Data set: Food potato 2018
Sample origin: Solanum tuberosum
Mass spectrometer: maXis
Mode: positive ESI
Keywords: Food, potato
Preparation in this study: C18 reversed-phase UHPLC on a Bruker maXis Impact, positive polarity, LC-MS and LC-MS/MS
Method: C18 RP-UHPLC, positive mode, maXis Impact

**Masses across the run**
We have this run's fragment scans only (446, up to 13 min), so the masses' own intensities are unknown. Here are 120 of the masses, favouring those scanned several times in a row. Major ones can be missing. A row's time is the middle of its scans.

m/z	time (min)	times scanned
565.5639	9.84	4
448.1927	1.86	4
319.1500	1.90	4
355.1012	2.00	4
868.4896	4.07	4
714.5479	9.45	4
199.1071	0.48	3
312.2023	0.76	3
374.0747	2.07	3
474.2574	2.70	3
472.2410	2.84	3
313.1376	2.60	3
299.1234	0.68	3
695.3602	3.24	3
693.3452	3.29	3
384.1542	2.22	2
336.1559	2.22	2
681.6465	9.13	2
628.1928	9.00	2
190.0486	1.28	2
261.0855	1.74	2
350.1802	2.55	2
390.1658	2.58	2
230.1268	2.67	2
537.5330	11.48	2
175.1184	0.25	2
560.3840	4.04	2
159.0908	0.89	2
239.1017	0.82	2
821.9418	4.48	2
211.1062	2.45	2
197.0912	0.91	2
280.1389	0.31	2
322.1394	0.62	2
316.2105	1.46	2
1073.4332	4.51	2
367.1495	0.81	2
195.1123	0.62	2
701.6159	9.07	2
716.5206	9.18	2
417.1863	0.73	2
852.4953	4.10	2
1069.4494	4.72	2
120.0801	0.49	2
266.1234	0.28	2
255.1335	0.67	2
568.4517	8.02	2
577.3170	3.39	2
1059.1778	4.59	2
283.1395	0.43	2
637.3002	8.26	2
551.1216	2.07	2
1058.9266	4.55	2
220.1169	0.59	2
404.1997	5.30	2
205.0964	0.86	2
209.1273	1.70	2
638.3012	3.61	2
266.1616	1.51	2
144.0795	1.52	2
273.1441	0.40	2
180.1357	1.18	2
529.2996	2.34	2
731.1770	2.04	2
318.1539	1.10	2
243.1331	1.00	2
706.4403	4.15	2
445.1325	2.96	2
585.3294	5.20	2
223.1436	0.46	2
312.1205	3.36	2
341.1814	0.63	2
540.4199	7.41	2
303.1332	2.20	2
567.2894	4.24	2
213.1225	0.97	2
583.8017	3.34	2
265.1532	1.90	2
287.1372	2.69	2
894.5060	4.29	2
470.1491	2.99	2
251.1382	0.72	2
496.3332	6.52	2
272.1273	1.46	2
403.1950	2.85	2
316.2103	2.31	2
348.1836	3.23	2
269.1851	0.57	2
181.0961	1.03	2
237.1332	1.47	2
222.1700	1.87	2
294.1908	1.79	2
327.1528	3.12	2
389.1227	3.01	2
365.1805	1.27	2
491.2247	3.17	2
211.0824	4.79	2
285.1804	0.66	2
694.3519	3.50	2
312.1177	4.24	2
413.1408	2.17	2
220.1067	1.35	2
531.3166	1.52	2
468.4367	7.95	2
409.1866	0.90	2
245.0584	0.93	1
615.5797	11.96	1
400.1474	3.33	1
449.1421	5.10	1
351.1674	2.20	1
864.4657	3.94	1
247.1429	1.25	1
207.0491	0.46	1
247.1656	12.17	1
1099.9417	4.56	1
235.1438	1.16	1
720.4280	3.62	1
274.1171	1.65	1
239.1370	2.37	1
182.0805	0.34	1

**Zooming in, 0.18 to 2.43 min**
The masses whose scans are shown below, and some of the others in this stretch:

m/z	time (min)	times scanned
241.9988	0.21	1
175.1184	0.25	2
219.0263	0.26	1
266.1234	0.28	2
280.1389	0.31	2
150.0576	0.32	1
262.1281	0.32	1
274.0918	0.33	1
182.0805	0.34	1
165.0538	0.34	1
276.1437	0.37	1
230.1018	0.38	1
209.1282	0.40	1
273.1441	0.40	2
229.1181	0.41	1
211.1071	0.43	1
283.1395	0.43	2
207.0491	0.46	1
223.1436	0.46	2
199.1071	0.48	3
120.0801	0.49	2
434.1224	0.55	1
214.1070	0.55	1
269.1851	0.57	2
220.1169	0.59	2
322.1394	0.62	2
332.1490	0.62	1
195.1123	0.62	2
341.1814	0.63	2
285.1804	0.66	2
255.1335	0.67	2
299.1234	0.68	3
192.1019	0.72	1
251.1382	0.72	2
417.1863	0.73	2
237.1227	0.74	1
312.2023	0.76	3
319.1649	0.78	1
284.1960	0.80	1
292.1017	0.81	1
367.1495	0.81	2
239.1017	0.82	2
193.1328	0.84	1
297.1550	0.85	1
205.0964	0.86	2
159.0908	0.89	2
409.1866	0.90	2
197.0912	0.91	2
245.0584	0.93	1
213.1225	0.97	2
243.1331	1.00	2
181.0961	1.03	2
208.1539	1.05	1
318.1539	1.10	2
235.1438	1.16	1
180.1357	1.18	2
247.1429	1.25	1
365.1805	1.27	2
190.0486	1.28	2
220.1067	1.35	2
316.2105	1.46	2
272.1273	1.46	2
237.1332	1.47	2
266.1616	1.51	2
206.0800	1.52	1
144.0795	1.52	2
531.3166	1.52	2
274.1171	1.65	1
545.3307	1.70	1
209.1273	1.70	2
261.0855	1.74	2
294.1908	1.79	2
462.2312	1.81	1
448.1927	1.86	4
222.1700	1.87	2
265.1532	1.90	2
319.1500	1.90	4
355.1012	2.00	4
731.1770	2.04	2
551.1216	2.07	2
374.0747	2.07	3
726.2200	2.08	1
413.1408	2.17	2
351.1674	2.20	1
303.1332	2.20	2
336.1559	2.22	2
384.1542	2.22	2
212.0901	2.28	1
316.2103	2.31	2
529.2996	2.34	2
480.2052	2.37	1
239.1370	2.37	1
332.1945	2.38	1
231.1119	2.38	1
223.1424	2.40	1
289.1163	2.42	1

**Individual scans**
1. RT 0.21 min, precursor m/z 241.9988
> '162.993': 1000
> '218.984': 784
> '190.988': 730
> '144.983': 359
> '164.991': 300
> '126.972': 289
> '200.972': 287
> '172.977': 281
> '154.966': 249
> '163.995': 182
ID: Reads as inorganic or metal-containing ion.

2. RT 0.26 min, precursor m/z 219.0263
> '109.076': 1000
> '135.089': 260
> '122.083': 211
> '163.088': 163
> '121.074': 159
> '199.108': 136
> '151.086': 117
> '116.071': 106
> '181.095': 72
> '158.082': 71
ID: Not annotated.

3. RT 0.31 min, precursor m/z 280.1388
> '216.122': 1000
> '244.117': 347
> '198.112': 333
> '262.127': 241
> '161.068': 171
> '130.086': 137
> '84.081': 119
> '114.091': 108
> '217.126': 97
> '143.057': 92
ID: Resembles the [M+H]+ spectrum of a known compound (CC(C)(C)C(N)C(=O)OCC(=O)C(O)C(O)C(O)CO, m/z 294.1547); the precursor differs by -CH2. That gives C11H21NO7 ([M+H]+). The link is tentative.
Peak formulas, by exact mass:
262.127 C11H20NO6+ (H2O lost)
244.117 C11H18NO5+ (2 H2O lost)
216.122 C10H18NO4+ (CH2O2 + H2O lost)
198.112 C10H16NO3+
130.086 C6H12NO2+
114.091 C6H12NO+
84.081 C5H10N+

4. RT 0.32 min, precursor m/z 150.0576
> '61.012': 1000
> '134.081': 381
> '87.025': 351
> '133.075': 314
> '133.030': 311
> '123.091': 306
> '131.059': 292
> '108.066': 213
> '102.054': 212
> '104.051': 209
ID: Composition C5H12NO2S+; not identified further. Some main peaks are unassigned, so the spectrum may be mixed.

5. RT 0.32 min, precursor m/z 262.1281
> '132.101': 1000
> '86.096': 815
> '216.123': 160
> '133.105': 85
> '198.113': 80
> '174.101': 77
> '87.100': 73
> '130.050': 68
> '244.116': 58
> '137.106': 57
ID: Likely formula C11H19NO6 ([M+H]+, ion C11H20NO6+).
Peak formulas, by exact mass:
244.116 C11H18NO5+ (H2O lost)
216.123 C10H18NO4+ (CH2O2 lost)
198.113 C10H16NO3+ (CH2O2 + H2O lost)
132.101 C6H14NO2+
130.050 C5H8NO3+
86.096 C5H12N+

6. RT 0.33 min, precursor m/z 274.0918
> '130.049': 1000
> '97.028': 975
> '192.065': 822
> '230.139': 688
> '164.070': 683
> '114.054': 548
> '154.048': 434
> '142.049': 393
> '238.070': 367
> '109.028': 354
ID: Likely formula C11H15NO7 ([M+H]+, ion C11H16NO7+).
Peak formulas, by exact mass:
238.070 C11H12NO5+ (2 H2O lost)
192.065 C10H10NO3+
164.070 C9H10NO2+
154.048 C7H8NO3+
142.049 C6H8NO3+
130.049 C5H8NO3+
114.054 C5H8NO2+
109.028 C6H5O2+
97.028 C5H5O2+
Candidates for C11H17NO8 [M+H-H2O]+, with the chance of each:
O=C(O)C1CCC(=O)N1CC1(O)OCC(O)C(O)C1O: 8%
N-Fructosyl pyroglutamate, O=C(O)C1CCC(=O)N1CC1(O)OC(CO)C(O)C1O: 7%
none of these: 85%

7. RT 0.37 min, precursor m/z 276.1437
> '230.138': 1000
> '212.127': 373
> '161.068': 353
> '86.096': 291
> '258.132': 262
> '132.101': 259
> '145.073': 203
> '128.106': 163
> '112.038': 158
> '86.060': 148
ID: Likely formula C12H21NO6 ([M+H]+, ion C12H22NO6+).
Peak formulas, by exact mass:
258.132 C12H20NO5+ (H2O lost)
230.138 C11H20NO4+ (CH2O2 lost)
212.127 C11H18NO3+ (CH2O2 + H2O lost)
132.101 C6H14NO2+
128.106 C7H14NO+
112.038 C5H6NO2+
86.096 C5H12N+
86.060 C4H8NO+

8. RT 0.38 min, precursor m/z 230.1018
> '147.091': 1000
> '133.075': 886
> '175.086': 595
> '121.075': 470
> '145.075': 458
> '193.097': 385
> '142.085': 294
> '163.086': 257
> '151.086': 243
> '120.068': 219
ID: No confident match or formula.

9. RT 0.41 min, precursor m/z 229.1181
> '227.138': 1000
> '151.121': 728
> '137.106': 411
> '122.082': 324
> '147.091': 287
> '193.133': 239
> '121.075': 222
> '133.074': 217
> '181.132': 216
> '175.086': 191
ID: Likely formula C10H16N2O4 ([M+H]+, ion C10H17N2O4+). Class: Diazines.
Peak formulas, by exact mass:
175.086 C10H11N2O+ (3 H2O lost)
151.121 C9H15N2+ (CH2O4 lost)
147.091 C9H11N2+
137.106 C8H13N2+ (C2H4O4 lost)
133.074 C8H9N2+
121.075 C7H9N2+
Candidates for C10H16N2O4 [M+H]+, with the chance of each:
1-(5,6-dimethylpyrazin-2-yl)butane-1,2,3,4-tetrol, Cc1ncc(C(O)C(O)C(O)CO)nc1C: 11%
1-(5-ethylpyrazin-2-yl)butane-1,2,3,4-tetrol, CCc1cnc(C(O)C(O)C(O)CO)cn1: 5%
none of these: 84%

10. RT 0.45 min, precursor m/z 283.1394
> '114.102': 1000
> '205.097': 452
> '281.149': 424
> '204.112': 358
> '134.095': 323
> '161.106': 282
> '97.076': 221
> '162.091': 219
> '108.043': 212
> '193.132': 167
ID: Likely formula C12H18N4O4 ([M+H]+, ion C12H19N4O4+). A better scan would help confirm this.
Peak formulas, by exact mass:
205.097 C11H13N2O2+ (CH6N2O2 lost)
204.112 C11H14N3O+ (CH5NO3 lost)
193.132 C11H17N2O+ (CH2N2O3 lost)
162.091 C10H12NO+
161.106 C10H13N2+
134.095 C9H12N+
114.102 C5H12N3+
108.043 C6H6NO+
97.076 C5H9N2+

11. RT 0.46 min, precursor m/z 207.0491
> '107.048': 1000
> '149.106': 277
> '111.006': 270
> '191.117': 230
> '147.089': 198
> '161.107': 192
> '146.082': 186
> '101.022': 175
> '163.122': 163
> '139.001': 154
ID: Likely formula C7H10O7 ([M+H]+, ion C7H11O7+). Some main peaks are unassigned, so the spectrum may be mixed.

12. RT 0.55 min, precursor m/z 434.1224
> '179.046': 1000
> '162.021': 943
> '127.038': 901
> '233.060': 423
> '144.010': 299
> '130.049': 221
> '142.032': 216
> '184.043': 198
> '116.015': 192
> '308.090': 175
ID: Likely formula C16H23N3O9S ([M+H]+, ion C16H24N3O9S+).
Peak formulas, by exact mass:
308.090 C10H18N3O6S+
162.021 C5H8NO3S+
144.010 C5H6NO2S+
142.032 C6H8NOS+
130.049 C5H8NO3+
127.038 C6H7O3+
116.015 C4H6NOS+

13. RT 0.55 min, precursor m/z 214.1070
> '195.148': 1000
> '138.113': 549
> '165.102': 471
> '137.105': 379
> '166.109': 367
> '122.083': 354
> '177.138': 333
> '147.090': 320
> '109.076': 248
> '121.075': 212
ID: By mass alone: 109.076 C6H9N2+.

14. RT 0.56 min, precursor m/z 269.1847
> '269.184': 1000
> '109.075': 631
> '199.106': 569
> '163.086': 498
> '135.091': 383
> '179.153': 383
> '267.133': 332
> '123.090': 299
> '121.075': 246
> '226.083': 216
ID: By mass alone: 109.075 C6H9N2+. Candidate ion formulas, none certain: C14H25N2O3+ 0.26.

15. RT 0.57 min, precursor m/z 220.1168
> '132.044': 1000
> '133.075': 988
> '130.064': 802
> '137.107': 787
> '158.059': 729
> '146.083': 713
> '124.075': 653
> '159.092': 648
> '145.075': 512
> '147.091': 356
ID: Likely pantothenic acid, CC(C)(CO)C(O)C(=O)NCCC(=O)O or a close isomer (C9H17NO5, [M+H]+).

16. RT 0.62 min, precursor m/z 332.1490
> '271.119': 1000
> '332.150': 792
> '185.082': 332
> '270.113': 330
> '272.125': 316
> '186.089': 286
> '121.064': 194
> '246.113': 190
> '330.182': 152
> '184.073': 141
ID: Composition C18H22NO5+; not identified further.
Peak formulas, by exact mass:
332.150 C18H22NO5+ (precursor)
246.113 C14H16NO3+ (C4H6O2 lost)
186.089 C12H12NO+
121.064 C8H9O+

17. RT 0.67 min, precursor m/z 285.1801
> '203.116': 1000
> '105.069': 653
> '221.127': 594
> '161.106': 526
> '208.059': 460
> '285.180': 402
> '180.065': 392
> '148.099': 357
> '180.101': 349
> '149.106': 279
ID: Candidate ion formulas, none certain: C14H25N2O4+ 0.76. Top candidate: [M+H]+ of C14H24N2O4. If C14H25N2O4+: assigned ions: 221.127 C12H17N2O2+, 203.116 C12H15N2O+, 180.101 C10H14NO2+, 149.106 C9H13N2+, 105.069 C8H9+.

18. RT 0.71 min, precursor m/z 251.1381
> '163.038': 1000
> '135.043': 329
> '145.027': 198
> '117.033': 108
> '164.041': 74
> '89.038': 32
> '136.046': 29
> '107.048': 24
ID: Likely Caffeoyl putrescin, NCCCCNC(=O)C=Cc1ccc(O)c(O)c1 (C13H18N2O3, [M+H]+). Class: Cinnamic acids and derivatives.
Peak formulas, by exact mass:
163.038 C9H7O3+ caffeoyl acylium
135.043 C8H7O2+ from *C=Cc1ccc(O)c(O)c1
117.033 C8H5O+
Candidates for C13H18N2O3 [M+H]+, with the chance of each:
Caffeoyl putrescin, NCCCCNC(=O)C=Cc1ccc(O)c(O)c1: 88%
none of these: 12%

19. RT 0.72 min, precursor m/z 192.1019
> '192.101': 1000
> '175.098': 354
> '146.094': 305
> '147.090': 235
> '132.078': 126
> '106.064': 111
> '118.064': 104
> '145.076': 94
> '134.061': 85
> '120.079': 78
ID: Tentative composition C11H14NO2+. A better scan would help confirm this.

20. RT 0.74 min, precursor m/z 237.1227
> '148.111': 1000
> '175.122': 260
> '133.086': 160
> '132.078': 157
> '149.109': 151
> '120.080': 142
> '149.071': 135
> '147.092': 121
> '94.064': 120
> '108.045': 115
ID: Likely formula C12H16N2O3 ([M+H]+, ion C12H17N2O3+).
Peak formulas, by exact mass:
175.122 C11H15N2+ (CH2O3 lost)
149.071 C8H9N2O+ (C4H8O2 lost)
148.111 C10H14N+ (C2H3NO3 lost)
147.092 C9H11N2+ (C3H6O3 lost)
120.080 C8H10N+
108.045 C6H6NO+
94.064 C6H8N+

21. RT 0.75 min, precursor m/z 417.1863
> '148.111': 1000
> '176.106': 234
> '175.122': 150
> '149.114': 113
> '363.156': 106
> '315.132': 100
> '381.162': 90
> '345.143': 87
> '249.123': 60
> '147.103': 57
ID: Mass differences fit 3 H2O to 363.156. Candidate ion formulas, none certain: C18H29N2O9+ 0.15.

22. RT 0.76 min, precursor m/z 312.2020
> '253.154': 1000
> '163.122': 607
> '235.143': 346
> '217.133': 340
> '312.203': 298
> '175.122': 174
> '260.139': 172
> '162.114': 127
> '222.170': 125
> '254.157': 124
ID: Tentative composition C14H26N5O3+.
Peak formulas, by exact mass:
312.203 C14H26N5O3+ (precursor)
253.154 C13H21N2O3+ (CH5N3 lost)
235.143 C13H19N2O2+ (CH7N3O lost)
222.170 C11H20N5+ (C3H6O3 lost)
217.133 C13H17N2O+
175.122 C11H15N2+
163.122 C10H15N2+

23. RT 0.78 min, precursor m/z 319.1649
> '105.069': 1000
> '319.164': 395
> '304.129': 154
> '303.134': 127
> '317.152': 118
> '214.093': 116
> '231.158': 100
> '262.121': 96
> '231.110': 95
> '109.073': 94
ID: By mass alone: 105.069 C8H9+. Candidate ion formulas, none certain: C17H23N2O4+ 0.30.

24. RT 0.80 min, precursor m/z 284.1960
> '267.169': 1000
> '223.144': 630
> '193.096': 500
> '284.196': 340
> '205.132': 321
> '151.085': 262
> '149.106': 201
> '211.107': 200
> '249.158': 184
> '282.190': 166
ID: Tentative composition C14H26N3O3+.
Peak formulas, by exact mass:
267.169 C14H23N2O3+ (NH3 lost)
249.158 C14H21N2O2+ (H2O + NH3 lost)
223.144 C12H19N2O2+ (C2H7NO lost)
211.107 C10H15N2O3+ (C4H11N lost)
205.132 C12H17N2O+
151.085 C8H11N2O+
149.106 C9H13N2+

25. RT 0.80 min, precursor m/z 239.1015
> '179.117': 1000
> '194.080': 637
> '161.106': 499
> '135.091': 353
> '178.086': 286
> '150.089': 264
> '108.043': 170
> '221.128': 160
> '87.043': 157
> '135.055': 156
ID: Likely formula C11H14N2O4 ([M+H]+, ion C11H15N2O4+).
Peak formulas, by exact mass:
194.080 C10H12NO3+ (CH3NO lost)
178.086 C10H12NO2+ (CH3NO2 lost)
161.106 C10H13N2+ (CH2O4 lost)
150.089 C9H12NO+ (C2H3NO3 lost)
135.091 C8H11N2+
135.055 C7H7N2O+
108.043 C6H6NO+
87.043 C4H7O2+

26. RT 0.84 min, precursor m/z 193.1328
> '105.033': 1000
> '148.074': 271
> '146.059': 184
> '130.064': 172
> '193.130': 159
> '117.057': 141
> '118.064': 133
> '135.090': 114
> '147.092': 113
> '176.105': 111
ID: Composition C11H17N2O+; not identified further.
Peak formulas, by exact mass:
193.130 C11H17N2O+ (precursor)
176.105 C11H14NO+ (NH3 lost)
148.074 C9H10NO+ (C2H7N lost)
147.092 C9H11N2+ (C2H6O lost)
135.090 C8H11N2+ (C3H6O lost)
130.064 C9H8N+
118.064 C8H8N+ (C3H9NO lost)
105.033 C7H5O+ (C4H12N2 lost)

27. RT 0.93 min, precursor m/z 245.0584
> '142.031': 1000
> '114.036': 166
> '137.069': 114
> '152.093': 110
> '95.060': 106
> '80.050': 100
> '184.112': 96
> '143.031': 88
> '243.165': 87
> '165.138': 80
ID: Likely formula C9H12N2O4S ([M+H]+, ion C9H13N2O4S+). Class: Carboxylic acids and derivatives.
Peak formulas, by exact mass:
142.031 C6H8NOS+
137.069 C7H9N2O+
114.036 C5H8NS+
95.060 C5H7N2+
80.050 C5H6N+

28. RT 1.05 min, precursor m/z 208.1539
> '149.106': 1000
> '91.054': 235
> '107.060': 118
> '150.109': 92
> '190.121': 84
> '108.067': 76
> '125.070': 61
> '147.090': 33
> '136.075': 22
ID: Likely formula C12H18N2O ([M+H]+, ion C12H19N2O+). What was isolated is the M+1 isotope of that ion.

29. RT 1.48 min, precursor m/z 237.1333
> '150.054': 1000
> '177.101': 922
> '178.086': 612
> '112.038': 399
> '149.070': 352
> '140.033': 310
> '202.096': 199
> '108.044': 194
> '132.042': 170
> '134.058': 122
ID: Formula only (level 4): ion C11H17N4O2+; adduct uncertain.
Peak formulas, by exact mass:
202.096 C11H12N3O+ (H2O + NH3 lost)
178.086 C10H12NO2+ (CH5N3 lost)
177.101 C10H13N2O+ (CH4N2O lost)
150.054 C8H8NO2+ (C3H9N3 lost)
149.070 C8H9N2O+ (C3H8N2O lost)
132.042 C8H6NO+
112.038 C5H6NO2+
108.044 C6H6NO+

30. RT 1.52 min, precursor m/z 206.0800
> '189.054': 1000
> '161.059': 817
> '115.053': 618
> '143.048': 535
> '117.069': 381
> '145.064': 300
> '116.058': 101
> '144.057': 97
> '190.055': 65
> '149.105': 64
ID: Composition C11H12NO3+; not identified further.
Peak formulas, by exact mass:
189.054 C11H9O3+ (NH3 lost)
161.059 C10H9O2+ (CH3NO lost)
145.064 C10H9O+ (CH3NO2 lost)
143.048 C10H7O+ (CH5NO2 lost)
117.069 C9H9+ (C2H3NO3 lost)
115.053 C9H7+ (C2H5NO3 lost)

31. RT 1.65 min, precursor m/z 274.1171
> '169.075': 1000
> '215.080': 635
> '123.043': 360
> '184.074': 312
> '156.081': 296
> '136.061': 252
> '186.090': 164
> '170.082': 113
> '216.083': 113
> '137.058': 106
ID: Best formula C14H15N3O3 as [M+H]+; not identified further.
Peak formulas, by exact mass:
215.080 C12H11N2O2+ (C2H5NO lost)
186.090 C12H12NO+ (C2H4N2O2 lost)
170.082 C8H12NO3+
169.075 C11H9N2+
156.081 C11H10N+
123.043 C7H7O2+

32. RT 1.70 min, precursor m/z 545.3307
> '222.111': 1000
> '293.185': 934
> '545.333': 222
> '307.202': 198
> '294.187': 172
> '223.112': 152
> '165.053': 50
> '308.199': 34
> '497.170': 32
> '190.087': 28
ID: Likely formula C29H44N4O6 ([M+H]+, ion C29H45N4O6+). Class: Phenols.
Peak formulas, by exact mass:
545.333 C29H45N4O6+ (precursor)
222.111 C12H16NO3+
165.053 C9H9O3+

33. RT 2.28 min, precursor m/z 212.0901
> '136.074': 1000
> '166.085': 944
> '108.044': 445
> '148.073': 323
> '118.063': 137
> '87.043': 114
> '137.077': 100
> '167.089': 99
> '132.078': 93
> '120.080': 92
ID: Likely formula C10H13NO4 ([M+H]+, ion C10H14NO4+).
Peak formulas, by exact mass:
166.085 C9H12NO2+ (CH2O2 lost)
136.074 C8H10NO+ (C2H4O3 lost)
120.080 C8H10N+ (C2H4O4 lost)
118.063 C8H8N+ (C2H6O4 lost)
108.044 C6H6NO+
87.043 C4H7O2+
Candidates for C10H13NO4 [M+H]+, with the chance of each:
4-[2-formyl-5-(hydroxymethyl)pyrrol-1-yl]butanoic acid, O=Cc1ccc(CO)n1CCCC(=O)O: 33%
2-[2-formyl-5-(hydroxymethyl)pyrrol-1-yl]butanoic acid, CCC(C(=O)O)n1c(C=O)ccc1CO: 4%
none of these: 63%

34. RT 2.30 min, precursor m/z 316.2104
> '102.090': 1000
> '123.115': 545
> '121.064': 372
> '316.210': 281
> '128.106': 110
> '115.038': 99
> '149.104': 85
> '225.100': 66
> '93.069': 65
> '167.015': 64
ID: Likely formula C16H29NO5 ([M+H]+, ion C16H30NO5+). A better scan would help confirm this.
Peak formulas, by exact mass:
316.210 C16H30NO5+ (precursor)
128.106 C7H14NO+
123.115 C9H15+
121.064 C8H9O+
115.038 C5H7O3+
102.090 C5H12NO+
93.069 C7H9+
Candidates for C16H29NO5 [M+H]+, with the chance of each:
COC(=O)CCC(=O)OCCN1C(C)(C)CC(O)CC1(C)C: 9%
CC1(C)CC(OC(=O)CCCC(=O)O)CC(C)(C)N1CCO (in silico): 3%
none of these: 88%

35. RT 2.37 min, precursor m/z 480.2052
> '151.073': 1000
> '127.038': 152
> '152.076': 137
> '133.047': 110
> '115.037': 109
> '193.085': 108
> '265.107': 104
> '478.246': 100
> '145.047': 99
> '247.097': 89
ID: Likely formula C20H30O12 ([M+NH4]+, ion C20H34NO12+).
Peak formulas, by exact mass:
193.085 C11H13O3+
151.073 C9H11O2+
127.038 C6H7O3+
115.037 C5H7O3+

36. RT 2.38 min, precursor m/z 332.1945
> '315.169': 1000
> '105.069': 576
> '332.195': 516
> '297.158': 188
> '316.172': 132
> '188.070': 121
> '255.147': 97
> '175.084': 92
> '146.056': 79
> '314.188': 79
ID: Composition C18H26N3O3+; not identified further.
Peak formulas, by exact mass:
332.195 C18H26N3O3+ (precursor)
315.169 C18H23N2O3+ (NH3 lost)
297.158 C18H21N2O2+ (H2O + NH3 lost)
255.147 C16H19N2O+ (C2H7NO2 lost)
188.070 C11H10NO2+
175.084 C10H11N2O+
146.056 C4H8N3O3+
105.069 C8H9+

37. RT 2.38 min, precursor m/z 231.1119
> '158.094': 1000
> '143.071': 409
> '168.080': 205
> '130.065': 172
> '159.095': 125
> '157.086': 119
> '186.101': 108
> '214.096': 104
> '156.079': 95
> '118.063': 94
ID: Composition C13H15N2O2+; not identified further. Some main peaks are unassigned, so the spectrum may be mixed.

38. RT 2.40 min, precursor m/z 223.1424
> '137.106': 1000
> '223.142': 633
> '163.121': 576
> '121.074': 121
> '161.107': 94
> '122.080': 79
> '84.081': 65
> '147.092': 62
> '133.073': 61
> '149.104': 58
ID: Tentative composition C12H19N2O2+.
Peak formulas, by exact mass:
223.142 C12H19N2O2+ (precursor)
163.121 C10H15N2+ (C2H4O2 lost)
161.107 C10H13N2+ (C2H6O2 lost)
147.092 C9H11N2+ (C3H8O2 lost)
137.106 C8H13N2+ (C4H6O2 lost)
121.074 C7H9N2+
84.081 C5H10N+

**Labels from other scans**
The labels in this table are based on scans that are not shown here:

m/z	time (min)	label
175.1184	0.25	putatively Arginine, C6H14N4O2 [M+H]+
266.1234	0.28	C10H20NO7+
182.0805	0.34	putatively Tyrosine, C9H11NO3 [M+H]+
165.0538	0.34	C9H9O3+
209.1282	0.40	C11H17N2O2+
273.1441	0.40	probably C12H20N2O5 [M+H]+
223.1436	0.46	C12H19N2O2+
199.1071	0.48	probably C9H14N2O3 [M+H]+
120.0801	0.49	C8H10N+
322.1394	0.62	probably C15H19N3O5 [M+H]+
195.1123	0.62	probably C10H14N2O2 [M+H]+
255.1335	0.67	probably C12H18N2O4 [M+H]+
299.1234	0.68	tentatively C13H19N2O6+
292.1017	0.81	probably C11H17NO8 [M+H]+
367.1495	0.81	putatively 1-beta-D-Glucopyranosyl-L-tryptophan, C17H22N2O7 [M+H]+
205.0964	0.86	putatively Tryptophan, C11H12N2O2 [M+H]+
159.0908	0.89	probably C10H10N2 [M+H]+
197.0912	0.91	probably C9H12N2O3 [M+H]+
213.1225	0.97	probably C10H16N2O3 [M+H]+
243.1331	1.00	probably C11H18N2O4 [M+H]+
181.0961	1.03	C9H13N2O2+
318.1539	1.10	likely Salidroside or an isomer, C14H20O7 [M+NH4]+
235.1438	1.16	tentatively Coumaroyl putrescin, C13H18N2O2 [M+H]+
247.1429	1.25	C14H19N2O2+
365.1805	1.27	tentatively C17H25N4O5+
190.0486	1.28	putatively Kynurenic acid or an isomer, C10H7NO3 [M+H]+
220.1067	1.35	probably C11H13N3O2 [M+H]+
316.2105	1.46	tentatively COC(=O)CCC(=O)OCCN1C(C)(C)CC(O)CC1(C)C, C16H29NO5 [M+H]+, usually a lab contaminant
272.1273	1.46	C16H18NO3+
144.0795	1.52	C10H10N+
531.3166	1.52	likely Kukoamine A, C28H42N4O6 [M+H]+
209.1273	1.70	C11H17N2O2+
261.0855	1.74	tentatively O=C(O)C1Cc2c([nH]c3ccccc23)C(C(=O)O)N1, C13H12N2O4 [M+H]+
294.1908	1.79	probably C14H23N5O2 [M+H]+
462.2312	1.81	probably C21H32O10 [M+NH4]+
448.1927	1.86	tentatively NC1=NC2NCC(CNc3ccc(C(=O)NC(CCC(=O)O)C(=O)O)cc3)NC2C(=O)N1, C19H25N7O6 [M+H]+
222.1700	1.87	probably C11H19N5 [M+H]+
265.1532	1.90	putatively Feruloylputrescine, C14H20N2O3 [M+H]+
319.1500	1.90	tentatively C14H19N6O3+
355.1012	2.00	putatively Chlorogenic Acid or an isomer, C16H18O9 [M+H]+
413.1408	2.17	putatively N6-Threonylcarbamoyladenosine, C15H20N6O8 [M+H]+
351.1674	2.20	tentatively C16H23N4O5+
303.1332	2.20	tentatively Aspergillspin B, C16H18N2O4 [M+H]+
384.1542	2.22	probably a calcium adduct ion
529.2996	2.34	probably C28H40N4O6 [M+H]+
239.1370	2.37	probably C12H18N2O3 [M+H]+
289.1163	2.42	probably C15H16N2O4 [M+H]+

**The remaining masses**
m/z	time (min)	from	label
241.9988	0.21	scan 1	probably an inorganic or metal-containing ion
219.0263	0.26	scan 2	unlabelled
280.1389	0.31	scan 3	probably C11H21NO7 [M+H]+
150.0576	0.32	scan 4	probably C5H12NO2S+ (the spectrum may be mixed)
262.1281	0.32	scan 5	probably C11H19NO6 [M+H]+
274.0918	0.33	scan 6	probably C11H15NO7 [M+H]+
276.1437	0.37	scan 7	probably C12H21NO6 [M+H]+
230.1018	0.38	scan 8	unlabelled
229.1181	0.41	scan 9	probably C10H16N2O4 [M+H]+
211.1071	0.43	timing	probably [M+H-H2O]+ of the molecule that gives 229.1181 (C10H16N2O4)
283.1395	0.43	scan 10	probably C12H18N4O4 [M+H]+
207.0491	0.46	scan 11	probably C7H10O7 [M+H]+ (the spectrum may be mixed)
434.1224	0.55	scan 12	probably C16H23N3O9S [M+H]+
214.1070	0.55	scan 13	unlabelled
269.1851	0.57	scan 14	unlabelled
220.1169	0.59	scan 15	likely pantothenic acid or an isomer, C9H17NO5 [M+H]+
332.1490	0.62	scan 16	C18H22NO5+
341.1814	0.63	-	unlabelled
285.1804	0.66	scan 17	unlabelled
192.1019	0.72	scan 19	tentatively C11H14NO2+
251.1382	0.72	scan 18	likely Caffeoyl putrescin, C13H18N2O3 [M+H]+
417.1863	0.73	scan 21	unlabelled
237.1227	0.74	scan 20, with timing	probably [M+H-H2O]+ of the molecule that gives 255.1335 (C12H18N2O4)
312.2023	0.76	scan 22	tentatively C14H26N5O3+
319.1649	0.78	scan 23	unlabelled
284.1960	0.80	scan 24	tentatively C14H26N3O3+
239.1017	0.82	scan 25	probably C11H14N2O4 [M+H]+
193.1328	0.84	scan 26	C11H17N2O+
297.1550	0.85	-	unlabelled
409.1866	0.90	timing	probably [2M+H]+ of the molecule that gives 205.0964 (putatively Tryptophan)
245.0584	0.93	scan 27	probably C9H12N2O4S [M+H]+
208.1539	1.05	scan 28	perhaps an isotope peak of C12H19N2O+
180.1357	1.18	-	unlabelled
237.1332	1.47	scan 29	C11H17N4O2+
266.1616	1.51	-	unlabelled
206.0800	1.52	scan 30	C11H12NO3+
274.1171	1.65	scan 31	probably C14H15N3O3 [M+H]+
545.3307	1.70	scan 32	probably C29H44N4O6 [M+H]+
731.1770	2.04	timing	probably [2M+Na]+ of the molecule that gives 355.1012 (putatively Chlorogenic Acid or an isomer)
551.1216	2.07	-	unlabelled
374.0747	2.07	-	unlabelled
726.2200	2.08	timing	probably [2M+NH4]+ of the molecule that gives 355.1012 (putatively Chlorogenic Acid or an isomer)
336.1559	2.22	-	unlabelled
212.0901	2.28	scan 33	probably C10H13NO4 [M+H]+
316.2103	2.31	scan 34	probably C16H29NO5 [M+H]+
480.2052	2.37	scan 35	probably C20H30O12 [M+NH4]+
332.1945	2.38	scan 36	C18H26N3O3+
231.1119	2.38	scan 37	probably C13H15N2O2+ (the spectrum may be mixed)
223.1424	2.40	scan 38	tentatively C12H19N2O2+

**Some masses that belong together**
- At 0.41 min, 2 masses probably come from one molecule, C10H16N2O4: 229.1181 [M+H]+ and 211.1071 [M+H-H2O]+.
- At 0.67 min, 2 masses probably come from one molecule, C12H18N2O4: 255.1335 [M+H]+ and 237.1227 [M+H-H2O]+.
- At 0.86 min, 2 masses probably come from one molecule, putatively Tryptophan (C11H12N2O2): 205.0964 [M+H]+ and 409.1866 [2M+H]+.
- At 2.00 min, 3 masses probably come from one molecule, putatively Chlorogenic Acid or an isomer (C16H18O9): 355.1012 [M+H]+, 731.1770 [2M+Na]+ and 726.2200 [2M+NH4]+.